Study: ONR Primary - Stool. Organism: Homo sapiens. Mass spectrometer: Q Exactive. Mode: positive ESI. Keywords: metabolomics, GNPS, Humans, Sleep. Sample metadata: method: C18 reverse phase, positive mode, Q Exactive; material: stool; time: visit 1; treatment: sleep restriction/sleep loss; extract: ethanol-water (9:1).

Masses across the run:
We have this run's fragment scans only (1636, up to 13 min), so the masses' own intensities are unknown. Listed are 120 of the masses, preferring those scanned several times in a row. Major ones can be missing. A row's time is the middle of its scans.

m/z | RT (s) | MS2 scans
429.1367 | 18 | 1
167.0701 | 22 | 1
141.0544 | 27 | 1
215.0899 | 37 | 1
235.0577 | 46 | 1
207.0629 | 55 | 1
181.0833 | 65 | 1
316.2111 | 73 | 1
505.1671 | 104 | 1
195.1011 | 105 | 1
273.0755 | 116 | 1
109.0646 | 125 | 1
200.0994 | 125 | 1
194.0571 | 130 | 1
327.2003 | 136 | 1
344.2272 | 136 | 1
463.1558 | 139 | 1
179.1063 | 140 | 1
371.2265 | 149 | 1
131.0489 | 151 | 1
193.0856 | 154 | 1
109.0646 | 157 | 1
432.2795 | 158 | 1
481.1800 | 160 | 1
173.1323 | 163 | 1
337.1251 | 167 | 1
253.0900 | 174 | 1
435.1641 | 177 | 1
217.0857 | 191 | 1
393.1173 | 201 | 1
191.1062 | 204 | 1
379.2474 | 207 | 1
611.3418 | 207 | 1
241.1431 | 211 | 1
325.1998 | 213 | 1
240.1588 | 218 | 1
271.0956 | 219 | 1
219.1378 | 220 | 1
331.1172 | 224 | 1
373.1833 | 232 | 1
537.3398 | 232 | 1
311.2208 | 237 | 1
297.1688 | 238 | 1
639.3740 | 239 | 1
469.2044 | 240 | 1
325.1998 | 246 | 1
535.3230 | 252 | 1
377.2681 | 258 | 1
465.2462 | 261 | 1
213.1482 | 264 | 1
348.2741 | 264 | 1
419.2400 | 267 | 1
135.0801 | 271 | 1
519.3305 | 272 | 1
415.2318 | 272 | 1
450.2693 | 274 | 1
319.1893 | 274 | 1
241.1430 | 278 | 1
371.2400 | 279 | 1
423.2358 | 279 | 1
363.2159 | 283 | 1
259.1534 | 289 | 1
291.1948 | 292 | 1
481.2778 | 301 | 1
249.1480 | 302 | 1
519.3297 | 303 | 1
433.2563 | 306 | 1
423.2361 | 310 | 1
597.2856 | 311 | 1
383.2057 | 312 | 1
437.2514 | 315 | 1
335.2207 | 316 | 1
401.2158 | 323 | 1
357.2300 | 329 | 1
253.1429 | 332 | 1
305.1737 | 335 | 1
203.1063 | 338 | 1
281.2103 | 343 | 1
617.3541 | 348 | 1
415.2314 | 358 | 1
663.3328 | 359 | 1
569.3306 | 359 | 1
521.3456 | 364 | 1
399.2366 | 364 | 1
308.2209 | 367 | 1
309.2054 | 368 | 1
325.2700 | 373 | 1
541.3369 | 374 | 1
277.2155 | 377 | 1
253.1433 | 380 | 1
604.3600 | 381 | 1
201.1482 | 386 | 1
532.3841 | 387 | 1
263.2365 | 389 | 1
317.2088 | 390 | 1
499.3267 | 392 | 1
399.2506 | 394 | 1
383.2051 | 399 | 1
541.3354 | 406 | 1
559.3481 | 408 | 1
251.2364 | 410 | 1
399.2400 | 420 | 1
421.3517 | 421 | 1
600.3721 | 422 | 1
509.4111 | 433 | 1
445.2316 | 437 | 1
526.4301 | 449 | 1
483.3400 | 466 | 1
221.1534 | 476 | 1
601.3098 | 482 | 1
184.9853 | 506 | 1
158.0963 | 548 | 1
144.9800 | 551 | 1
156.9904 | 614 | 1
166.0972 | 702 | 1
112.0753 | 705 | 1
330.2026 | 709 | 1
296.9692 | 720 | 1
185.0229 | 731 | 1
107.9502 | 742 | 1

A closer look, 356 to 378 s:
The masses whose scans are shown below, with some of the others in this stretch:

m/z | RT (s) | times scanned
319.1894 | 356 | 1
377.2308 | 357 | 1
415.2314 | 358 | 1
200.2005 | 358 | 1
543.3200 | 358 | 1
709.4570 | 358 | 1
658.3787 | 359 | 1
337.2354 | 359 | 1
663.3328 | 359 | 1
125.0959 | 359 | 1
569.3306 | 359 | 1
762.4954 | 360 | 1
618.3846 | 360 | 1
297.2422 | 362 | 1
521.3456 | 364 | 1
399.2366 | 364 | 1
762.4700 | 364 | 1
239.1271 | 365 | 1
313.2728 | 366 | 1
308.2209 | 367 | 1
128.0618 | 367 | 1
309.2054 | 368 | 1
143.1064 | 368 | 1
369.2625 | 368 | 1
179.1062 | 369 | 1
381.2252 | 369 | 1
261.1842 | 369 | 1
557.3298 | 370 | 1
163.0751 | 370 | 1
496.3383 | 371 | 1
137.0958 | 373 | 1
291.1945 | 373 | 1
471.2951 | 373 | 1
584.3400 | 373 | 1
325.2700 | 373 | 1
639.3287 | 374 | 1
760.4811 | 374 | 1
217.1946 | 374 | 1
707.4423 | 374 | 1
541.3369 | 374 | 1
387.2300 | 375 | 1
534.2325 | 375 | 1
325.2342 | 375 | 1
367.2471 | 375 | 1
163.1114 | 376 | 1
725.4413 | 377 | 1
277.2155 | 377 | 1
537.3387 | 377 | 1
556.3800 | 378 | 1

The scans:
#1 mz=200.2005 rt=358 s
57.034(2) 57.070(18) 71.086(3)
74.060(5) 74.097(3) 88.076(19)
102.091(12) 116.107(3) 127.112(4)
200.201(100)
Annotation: Likely Dodecanamide, CCCCCCCCCCCC(N)=O or a close isomer (C12H25NO, [M+H]+). (p = 0.74). Class: Fatty Acyls.
Peak formulas, by exact mass:
- 200.201 C12H26NO+ precursor
- 127.112 C8H15O+ (loss of C4H11N)
- 116.107 C6H14NO+ (loss of C6H12)
- 102.091 C5H12NO+ (loss of C7H14)
- 88.076 C4H10NO+ (loss of C8H16)
- 74.097 C4H12N+ (loss of C8H14O)
- 74.060 C3H8NO+ (loss of C9H18)
- 71.086 C5H11+ (loss of C7H15NO)
- 57.070 C4H9+ (loss of C8H17NO)
- 57.034 C3H5O+ (loss of C9H21N)

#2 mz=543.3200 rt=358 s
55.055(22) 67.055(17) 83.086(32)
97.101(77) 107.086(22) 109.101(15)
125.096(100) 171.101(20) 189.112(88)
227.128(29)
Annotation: Fragments with one fitting formula: 109.101 C8H13+, 107.086 C8H11+, 97.101 C7H13+, 83.086 C6H11+, 67.055 C5H7+, 55.055 C4H7+. Candidate ion formulas, none certain: C34H43N2O4+ 0.36. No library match.

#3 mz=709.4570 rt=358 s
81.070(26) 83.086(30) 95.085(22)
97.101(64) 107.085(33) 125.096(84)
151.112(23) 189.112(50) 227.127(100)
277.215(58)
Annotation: Fragments with one fitting formula: 151.112 C10H15O+, 107.085 C8H11+, 97.101 C7H13+, 95.085 C7H11+, 83.086 C6H11+, 81.070 C6H9+. No formula scored well. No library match.

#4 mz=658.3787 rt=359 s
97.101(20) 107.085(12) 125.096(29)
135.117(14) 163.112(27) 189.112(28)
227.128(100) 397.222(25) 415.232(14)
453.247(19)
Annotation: C33H56NO12+; most likely C33H52O12 as [M+NH4]+. No structure assigned. A better scan would help confirm this. (p = 0.72).
Peak formulas, by exact mass:
- 453.247 C24H37O8+
- 415.232 C21H35O8+
- 397.222 C21H33O7+
- 227.128 C12H19O4+
- 189.112 C9H17O4+
- 163.112 C11H15O+
- 135.117 C10H15+
- 107.085 C8H11+
- 97.101 C7H13+

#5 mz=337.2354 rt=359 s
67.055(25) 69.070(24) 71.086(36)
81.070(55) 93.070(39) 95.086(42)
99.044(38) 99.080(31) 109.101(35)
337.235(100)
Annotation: Level 3: related to FA 18:3;O, with +C2H2O (+42.0106 Da). Formula C20H32O4, [M+H]+. The formula is firmer than the structure.
Peak formulas, by exact mass:
- 337.235 C20H33O4+ precursor
- 109.101 C8H13+
- 99.080 C6H11O+
- 99.044 C5H7O2+
- 95.086 C7H11+
- 93.070 C7H9+
- 81.070 C6H9+
- 71.086 C5H11+
- 69.070 C5H9+
- 67.055 C5H7+

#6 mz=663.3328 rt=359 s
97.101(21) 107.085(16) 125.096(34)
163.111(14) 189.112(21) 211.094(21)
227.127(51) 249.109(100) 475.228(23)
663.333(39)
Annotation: Elutes with scan 4, and the two masses fit one molecule, C33H52O12, as [M+NH4]+ there and [M+Na]+ here. The ion is then C33H52NaO12+.
Peak formulas, by exact mass:
- 663.333 C33H52NaO12+ precursor
- 249.109 C12H18NaO4+
- 227.127 C12H19O4+
- 211.094 C9H16NaO4+
- 189.112 C9H17O4+
- 163.111 C11H15O+
- 107.085 C8H11+
- 97.101 C7H13+

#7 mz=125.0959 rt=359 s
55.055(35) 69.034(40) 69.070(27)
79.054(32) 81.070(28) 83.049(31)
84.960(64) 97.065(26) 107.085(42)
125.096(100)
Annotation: C8H13O+; most likely C8H12O as [M+H]+. No structure assigned. (p = 0.76).
Candidates for C8H12O [M+H]+, with the chance of each:
- 4% 3,6-dimethylcyclohex-3-en-1-one, CC1=CCC(C)C(=O)C1
- 4% 4,5-dimethylcyclohex-3-en-1-one, CC1=CCC(=O)CC1C
- 3% 3,5-Dimethyl-2-cyclohexen-1-one, CC1=CC(=O)CC(C)C1
- 89% none of these
Peak formulas, by exact mass:
- 107.085 C8H11+ (loss of H2O)
- 97.065 C6H9O+ (loss of C2H4)
- 83.049 C5H7O+ (loss of C3H6)
- 81.070 C6H9+ (loss of C2H4O)
- 79.054 C6H7+ (loss of C2H6O)
- 69.070 C5H9+ (loss of C3H4O)
- 69.034 C4H5O+ (loss of C4H8)
- 55.055 C4H7+ (loss of C4H6O)

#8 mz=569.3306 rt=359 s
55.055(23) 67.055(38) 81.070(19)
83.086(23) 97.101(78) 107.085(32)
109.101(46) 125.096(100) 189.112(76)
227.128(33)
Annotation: Candidate ion formulas, none certain: C30H49O10+ 0.87. If C30H49O10+: peaks explained: 227.128 C12H19O4+, 189.112 C9H17O4+, 109.101 C8H13+, 107.085 C8H11+, 97.101 C7H13+, 83.086 C6H11+, 81.070 C6H9+, 67.055 C5H7+, 55.055 C4H7+. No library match.

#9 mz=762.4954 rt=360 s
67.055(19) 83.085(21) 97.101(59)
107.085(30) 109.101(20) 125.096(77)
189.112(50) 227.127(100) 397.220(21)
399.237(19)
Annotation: C39H72NO13+; most likely C39H68O13 as [M+NH4]+. No structure assigned. (p = 0.71).
Peak formulas, by exact mass:
- 399.237 C21H35O7+
- 227.127 C12H19O4+
- 189.112 C9H17O4+
- 109.101 C8H13+
- 107.085 C8H11+
- 97.101 C7H13+
- 83.085 C6H11+
- 67.055 C5H7+

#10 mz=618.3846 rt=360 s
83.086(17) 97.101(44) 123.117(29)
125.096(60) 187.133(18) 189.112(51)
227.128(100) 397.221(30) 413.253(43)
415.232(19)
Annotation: Tentative composition C31H56NO11+.
Peak formulas, by exact mass:
- 415.232 C21H35O8+
- 413.253 C22H37O7+
- 397.221 C21H33O7+
- 227.128 C12H19O4+
- 189.112 C9H17O4+
- 187.133 C10H19O3+
- 123.117 C9H15+
- 97.101 C7H13+
- 83.086 C6H11+

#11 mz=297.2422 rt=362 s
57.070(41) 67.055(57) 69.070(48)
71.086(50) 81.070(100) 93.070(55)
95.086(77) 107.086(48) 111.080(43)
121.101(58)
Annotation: Ion formula C18H33O3+; adduct and structure open. (p = 1.00).
Peak formulas, by exact mass:
- 111.080 C7H11O+ (loss of C11H22O2)
- 107.086 C8H11+ (loss of C10H22O3)
- 95.086 C7H11+
- 93.070 C7H9+
- 81.070 C6H9+
- 71.086 C5H11+
- 69.070 C5H9+
- 67.055 C5H7+
- 57.070 C4H9+

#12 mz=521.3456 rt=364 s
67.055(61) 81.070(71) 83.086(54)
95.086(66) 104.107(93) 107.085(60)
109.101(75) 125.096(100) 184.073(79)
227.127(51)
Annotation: Fragments with one fitting formula: 109.101 C8H13+, 107.085 C8H11+, 104.107 C5H14NO+, 95.086 C7H11+, 83.086 C6H11+, 81.070 C6H9+, 67.055 C5H7+. No formula scored well. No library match.

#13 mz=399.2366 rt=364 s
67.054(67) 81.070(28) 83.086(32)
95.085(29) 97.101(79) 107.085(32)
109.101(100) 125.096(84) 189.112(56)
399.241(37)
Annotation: C21H35O7+; most likely C21H34O7 as [M+H]+. No structure assigned. A better scan would help confirm this. (p = 0.81).
Peak formulas, by exact mass:
- 399.241 C21H35O7+ precursor
- 189.112 C9H17O4+
- 109.101 C8H13+
- 107.085 C8H11+
- 97.101 C7H13+
- 95.085 C7H11+
- 83.086 C6H11+
- 81.070 C6H9+
- 67.054 C5H7+

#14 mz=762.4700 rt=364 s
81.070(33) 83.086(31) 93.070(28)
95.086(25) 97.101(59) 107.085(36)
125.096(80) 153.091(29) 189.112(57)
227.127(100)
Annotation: Fragments with one fitting formula: 107.085 C8H11+, 97.101 C7H13+, 95.086 C7H11+, 93.070 C7H9+, 83.086 C6H11+, 81.070 C6H9+. No formula scored well. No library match.

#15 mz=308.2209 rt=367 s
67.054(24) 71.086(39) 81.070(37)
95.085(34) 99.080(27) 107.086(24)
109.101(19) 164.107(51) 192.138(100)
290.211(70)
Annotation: Ion formula C18H30NO3+; adduct and structure open. (p = 0.99).
Peak formulas, by exact mass:
- 290.211 C18H28NO2+ (loss of H2O)
- 192.138 C12H18NO+ (loss of C6H12O2)
- 164.107 C10H14NO+ (loss of C8H16O2)
- 109.101 C8H13+ (loss of C10H17NO3)
- 107.086 C8H11+
- 99.080 C6H11O+
- 95.085 C7H11+
- 81.070 C6H9+
- 71.086 C5H11+
- 67.054 C5H7+

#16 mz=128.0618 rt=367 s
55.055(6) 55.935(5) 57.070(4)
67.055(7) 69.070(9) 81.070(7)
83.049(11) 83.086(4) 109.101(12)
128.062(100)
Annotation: Fragments with one fitting formula: 67.055 C5H7+. No formula scored well. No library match.

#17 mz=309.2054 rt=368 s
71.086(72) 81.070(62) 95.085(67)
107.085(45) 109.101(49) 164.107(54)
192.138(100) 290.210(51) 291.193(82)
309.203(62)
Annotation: Fragments with one fitting formula: 109.101 C8H13+, 107.085 C8H11+, 95.085 C7H11+, 81.070 C6H9+, 71.086 C5H11+. No formula scored well. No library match.

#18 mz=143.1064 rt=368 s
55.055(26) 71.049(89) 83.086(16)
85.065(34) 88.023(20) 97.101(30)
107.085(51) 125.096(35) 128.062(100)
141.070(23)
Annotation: Ion formula C8H15O2+; adduct and structure open. (p = 1.00).
Peak formulas, by exact mass:
- 107.085 C8H11+ (loss of 2 H2O)
- 97.101 C7H13+ (loss of CH2O2)
- 85.065 C5H9O+ (loss of C3H6O)
- 83.086 C6H11+ (loss of C2H4O2)
- 71.049 C4H7O+ (loss of C4H8O)
- 55.055 C4H7+ (loss of C4H8O2)

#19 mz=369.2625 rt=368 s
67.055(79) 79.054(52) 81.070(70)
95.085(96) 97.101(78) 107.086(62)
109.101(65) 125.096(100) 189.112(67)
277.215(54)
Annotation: Ion formula C21H37O5+; adduct and structure open. (p = 0.98).
Peak formulas, by exact mass:
- 277.215 C18H29O2+ (loss of C3H8O3)
- 189.112 C9H17O4+ (loss of C12H20O)
- 109.101 C8H13+
- 107.086 C8H11+
- 97.101 C7H13+
- 95.085 C7H11+
- 81.070 C6H9+
- 79.054 C6H7+
- 67.055 C5H7+

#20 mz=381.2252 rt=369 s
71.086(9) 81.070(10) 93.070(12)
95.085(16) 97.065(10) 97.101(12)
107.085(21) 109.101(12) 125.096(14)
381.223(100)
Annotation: Comes out with scan 13, and together they fit one molecule, C21H34O7, as [M+H]+ there and [M+H-H2O]+ here. Without that clue: Fragments with one fitting formula: 109.101 C8H13+, 107.085 C8H11+, 97.101 C7H13+, 97.065 C6H9O+, 95.085 C7H11+, 93.070 C7H9+, 81.070 C6H9+, 71.086 C5H11+. Candidate ion formulas, none certain: C21H33O6+ 0.46. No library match.

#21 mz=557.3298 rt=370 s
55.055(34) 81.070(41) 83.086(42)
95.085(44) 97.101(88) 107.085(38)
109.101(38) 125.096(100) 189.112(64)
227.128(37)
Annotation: Fragments with one fitting formula: 109.101 C8H13+, 107.085 C8H11+, 97.101 C7H13+, 95.085 C7H11+, 83.086 C6H11+, 81.070 C6H9+, 55.055 C4H7+. Candidate ion formulas, none certain: C29H49O10+ 0.43. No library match.

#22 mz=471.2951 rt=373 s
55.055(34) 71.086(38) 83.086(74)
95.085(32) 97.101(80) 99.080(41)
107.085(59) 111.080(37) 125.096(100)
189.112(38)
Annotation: Candidate ion formulas, none certain: C25H43O8+ 0.53. If C25H43O8+: fragments: 189.112 C9H17O4+, 111.080 C7H11O+, 107.085 C8H11+, 99.080 C6H11O+, 97.101 C7H13+, 95.085 C7H11+, 83.086 C6H11+, 71.086 C5H11+, 55.055 C4H7+. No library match. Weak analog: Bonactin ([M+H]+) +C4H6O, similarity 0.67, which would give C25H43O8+.

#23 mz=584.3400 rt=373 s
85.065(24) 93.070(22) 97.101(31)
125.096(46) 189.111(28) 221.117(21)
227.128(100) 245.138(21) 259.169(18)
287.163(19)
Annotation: C30H50NO10+; most likely C30H46O10 as [M+NH4]+. No structure assigned. (p = 0.78).
Peak formulas, by exact mass:
- 287.163 C18H23O3+
- 259.169 C17H23O2+
- 245.138 C12H21O5+
- 227.128 C12H19O4+
- 221.117 C13H17O3+
- 189.111 C9H17O4+
- 97.101 C7H13+
- 93.070 C7H9+
- 85.065 C5H9O+

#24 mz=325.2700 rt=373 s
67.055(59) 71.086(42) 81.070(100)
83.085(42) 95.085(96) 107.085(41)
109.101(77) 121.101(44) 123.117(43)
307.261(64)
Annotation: Fragments with one fitting formula: 123.117 C9H15+, 109.101 C8H13+, 107.085 C8H11+, 95.085 C7H11+, 83.085 C6H11+, 81.070 C6H9+, 71.086 C5H11+, 67.055 C5H7+. Candidate ion formulas, none certain: C18H38NaO3+ 0.09. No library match.

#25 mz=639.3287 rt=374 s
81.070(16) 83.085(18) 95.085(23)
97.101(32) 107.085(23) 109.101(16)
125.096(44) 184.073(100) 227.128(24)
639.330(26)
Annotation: Fragments with one fitting formula: 109.101 C8H13+, 107.085 C8H11+, 97.101 C7H13+, 95.085 C7H11+, 83.085 C6H11+, 81.070 C6H9+. No formula scored well. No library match.

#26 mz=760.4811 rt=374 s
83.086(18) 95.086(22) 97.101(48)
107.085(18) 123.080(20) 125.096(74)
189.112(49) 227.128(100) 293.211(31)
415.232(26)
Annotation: C39H70NO13+; most likely C39H66O13 as [M+NH4]+. No structure assigned. A better scan would help confirm this. (p = 0.78).
Peak formulas, by exact mass:
- 415.232 C21H35O8+
- 293.211 C18H29O3+
- 227.128 C12H19O4+
- 189.112 C9H17O4+
- 107.085 C8H11+
- 97.101 C7H13+
- 95.086 C7H11+
- 83.086 C6H11+

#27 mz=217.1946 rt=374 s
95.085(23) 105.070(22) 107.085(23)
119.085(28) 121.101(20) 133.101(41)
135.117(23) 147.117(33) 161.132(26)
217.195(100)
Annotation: Ion formula C16H25+; adduct and structure open. (p = 1.00).
Peak formulas, by exact mass:
- 217.195 C16H25+ precursor
- 161.132 C12H17+ (loss of C4H8)
- 147.117 C11H15+ (loss of C5H10)
- 135.117 C10H15+ (loss of C6H10)
- 133.101 C10H13+ (loss of C6H12)
- 119.085 C9H11+ (loss of C7H14)
- 107.085 C8H11+ (loss of C8H14)
- 105.070 C8H9+ (loss of C8H16)
- 95.085 C7H11+ (loss of C9H14)

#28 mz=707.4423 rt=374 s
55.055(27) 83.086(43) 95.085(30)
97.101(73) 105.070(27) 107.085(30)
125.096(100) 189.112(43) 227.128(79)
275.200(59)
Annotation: Fragments with one fitting formula: 107.085 C8H11+, 105.070 C8H9+, 97.101 C7H13+, 95.085 C7H11+, 83.086 C6H11+, 55.055 C4H7+. Candidate ion formulas, none certain: C43H64O6P+ 0.47. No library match.

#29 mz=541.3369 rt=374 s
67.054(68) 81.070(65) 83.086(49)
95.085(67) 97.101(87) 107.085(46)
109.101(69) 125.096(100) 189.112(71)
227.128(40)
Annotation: Candidate ion formulas, none certain: C29H49O9+ 0.52. If C29H49O9+: assigned product ions: 227.128 C12H19O4+, 189.112 C9H17O4+, 109.101 C8H13+, 107.085 C8H11+, 97.101 C7H13+, 95.085 C7H11+, 83.086 C6H11+, 81.070 C6H9+, 67.054 C5H7+. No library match.

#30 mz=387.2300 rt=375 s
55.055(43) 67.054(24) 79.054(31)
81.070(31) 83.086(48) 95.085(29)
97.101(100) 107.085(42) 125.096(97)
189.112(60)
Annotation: Fragments with one fitting formula: 107.085 C8H11+, 97.101 C7H13+, 95.085 C7H11+, 83.086 C6H11+, 81.070 C6H9+, 79.054 C6H7+, 67.054 C5H7+. Candidate ion formulas, none certain: C19H35N2O4S+ 0.48. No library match.

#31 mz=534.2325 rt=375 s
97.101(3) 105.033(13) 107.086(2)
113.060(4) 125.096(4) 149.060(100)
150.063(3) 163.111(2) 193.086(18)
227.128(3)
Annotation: C27H36NO10+; most likely C27H32O10 as [M+NH4]+. No structure assigned. (p = 0.92). Class: Benzene and substituted derivatives.
Candidates for C27H32O10 [M+NH4]+, with the chance of each:
- 17% O=C(CCCC(=O)OCCOCCOC(=O)c1ccccc1)OCCOCCOC(=O)c1ccccc1 (in silico)
- 3% CC(CC(=O)OCCOCCOC(=O)c1ccccc1)C(=O)OCCOCCOC(=O)c1ccccc1 (in silico)
- 80% none of these
Peak formulas, by exact mass:
- 193.086 C11H13O3+
- 149.060 C9H9O2+
- 105.033 C7H5O+

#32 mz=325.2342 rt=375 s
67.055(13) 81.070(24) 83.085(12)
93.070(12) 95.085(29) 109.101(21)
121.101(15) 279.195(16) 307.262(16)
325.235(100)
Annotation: Fragments with one fitting formula: 109.101 C8H13+, 95.085 C7H11+, 93.070 C7H9+, 83.085 C6H11+, 81.070 C6H9+, 67.055 C5H7+. No formula scored well. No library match. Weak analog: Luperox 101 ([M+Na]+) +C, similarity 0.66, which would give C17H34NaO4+.

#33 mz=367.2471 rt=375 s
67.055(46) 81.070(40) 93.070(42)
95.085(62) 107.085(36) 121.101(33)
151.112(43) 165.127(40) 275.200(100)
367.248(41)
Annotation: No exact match. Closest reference: FA 18:2;O3 ([M+H-H2O]+ 311.2217), shifted by +56.0262 (+C3H4O). Ion formula C21H35O5+. The formula is firmer than the structure.
Peak formulas, by exact mass:
- 367.248 C21H35O5+ precursor
- 275.200 C18H27O2+ (loss of C3H8O3)
- 165.127 C11H17O+
- 151.112 C10H15O+
- 107.085 C8H11+
- 95.085 C7H11+
- 93.070 C7H9+
- 81.070 C6H9+
- 67.055 C5H7+

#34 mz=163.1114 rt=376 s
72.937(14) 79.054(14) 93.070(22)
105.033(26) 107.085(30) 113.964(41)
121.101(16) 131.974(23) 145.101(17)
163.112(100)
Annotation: Ion formula C11H15O+; adduct and structure open. (p = 1.00).
Peak formulas, by exact mass:
- 163.112 C11H15O+ precursor
- 145.101 C11H13+ (loss of H2O)
- 107.085 C8H11+ (loss of C3H4O)
- 105.033 C7H5O+ (loss of C4H10)
- 93.070 C7H9+ (loss of C4H6O)
- 79.054 C6H7+ (loss of C5H8O)

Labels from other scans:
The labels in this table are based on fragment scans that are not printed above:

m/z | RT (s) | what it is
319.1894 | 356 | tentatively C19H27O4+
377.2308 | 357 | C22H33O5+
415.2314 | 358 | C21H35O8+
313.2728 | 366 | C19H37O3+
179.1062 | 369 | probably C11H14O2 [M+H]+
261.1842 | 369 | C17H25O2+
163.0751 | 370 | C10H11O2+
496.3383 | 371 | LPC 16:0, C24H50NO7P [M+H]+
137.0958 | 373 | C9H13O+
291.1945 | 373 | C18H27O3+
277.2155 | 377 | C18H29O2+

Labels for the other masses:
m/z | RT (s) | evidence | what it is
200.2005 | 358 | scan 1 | likely Dodecanamide or an isomer, C12H25NO [M+H]+, usually a lab contaminant
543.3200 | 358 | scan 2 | not assigned
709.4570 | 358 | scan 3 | not assigned
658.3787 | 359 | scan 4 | probably C33H52O12 [M+NH4]+
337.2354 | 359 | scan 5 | probably C20H32O4 [M+H]+
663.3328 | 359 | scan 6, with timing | probably [M+Na]+ of the molecule that gives 658.3787 (C33H52O12)
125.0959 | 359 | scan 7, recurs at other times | probably C8H12O [M+H]+ (perhaps background, or a peak's tail)
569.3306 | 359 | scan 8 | not assigned
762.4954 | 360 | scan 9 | probably C39H68O13 [M+NH4]+
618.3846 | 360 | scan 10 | tentatively C31H56NO11+
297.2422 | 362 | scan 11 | C18H33O3+
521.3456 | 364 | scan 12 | not assigned
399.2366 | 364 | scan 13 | probably C21H34O7 [M+H]+
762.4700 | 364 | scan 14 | not assigned
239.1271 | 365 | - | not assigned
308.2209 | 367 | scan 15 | C18H30NO3+
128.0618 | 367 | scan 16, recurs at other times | not assigned (perhaps background, or a peak's tail)
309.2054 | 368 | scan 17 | not assigned
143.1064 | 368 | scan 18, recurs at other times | C8H15O2+ (perhaps background, or a peak's tail)
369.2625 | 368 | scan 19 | C21H37O5+
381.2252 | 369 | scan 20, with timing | probably [M+H-H2O]+ of the molecule that gives 399.2366 (C21H34O7)
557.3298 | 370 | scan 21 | not assigned
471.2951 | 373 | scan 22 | not assigned
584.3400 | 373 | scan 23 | probably C30H46O10 [M+NH4]+
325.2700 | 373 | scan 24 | not assigned
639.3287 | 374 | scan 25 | not assigned
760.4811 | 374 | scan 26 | probably C39H66O13 [M+NH4]+
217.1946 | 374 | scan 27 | C16H25+
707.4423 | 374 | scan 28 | not assigned
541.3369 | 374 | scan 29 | not assigned
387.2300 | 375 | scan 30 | not assigned
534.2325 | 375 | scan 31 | probably C27H32O10 [M+NH4]+
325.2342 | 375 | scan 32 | not assigned
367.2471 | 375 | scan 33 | C21H35O5+
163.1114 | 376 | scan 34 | C11H15O+
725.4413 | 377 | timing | probably [M+H-H2O]+ of the molecule that gives 760.4811 (C39H66O13)
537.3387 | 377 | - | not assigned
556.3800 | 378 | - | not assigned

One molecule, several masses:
- At 359 s, 2 masses probably come from one molecule, C33H52O12: 658.3787 [M+NH4]+ and 663.3328 [M+Na]+.
- At 364 s, 2 masses probably come from one molecule, C21H34O7: 399.2366 [M+H]+ and 381.2252 [M+H-H2O]+.
- At 374 s, 2 masses probably come from one molecule, C39H66O13: 760.4811 [M+NH4]+ and 725.4413 [M+H-H2O]+.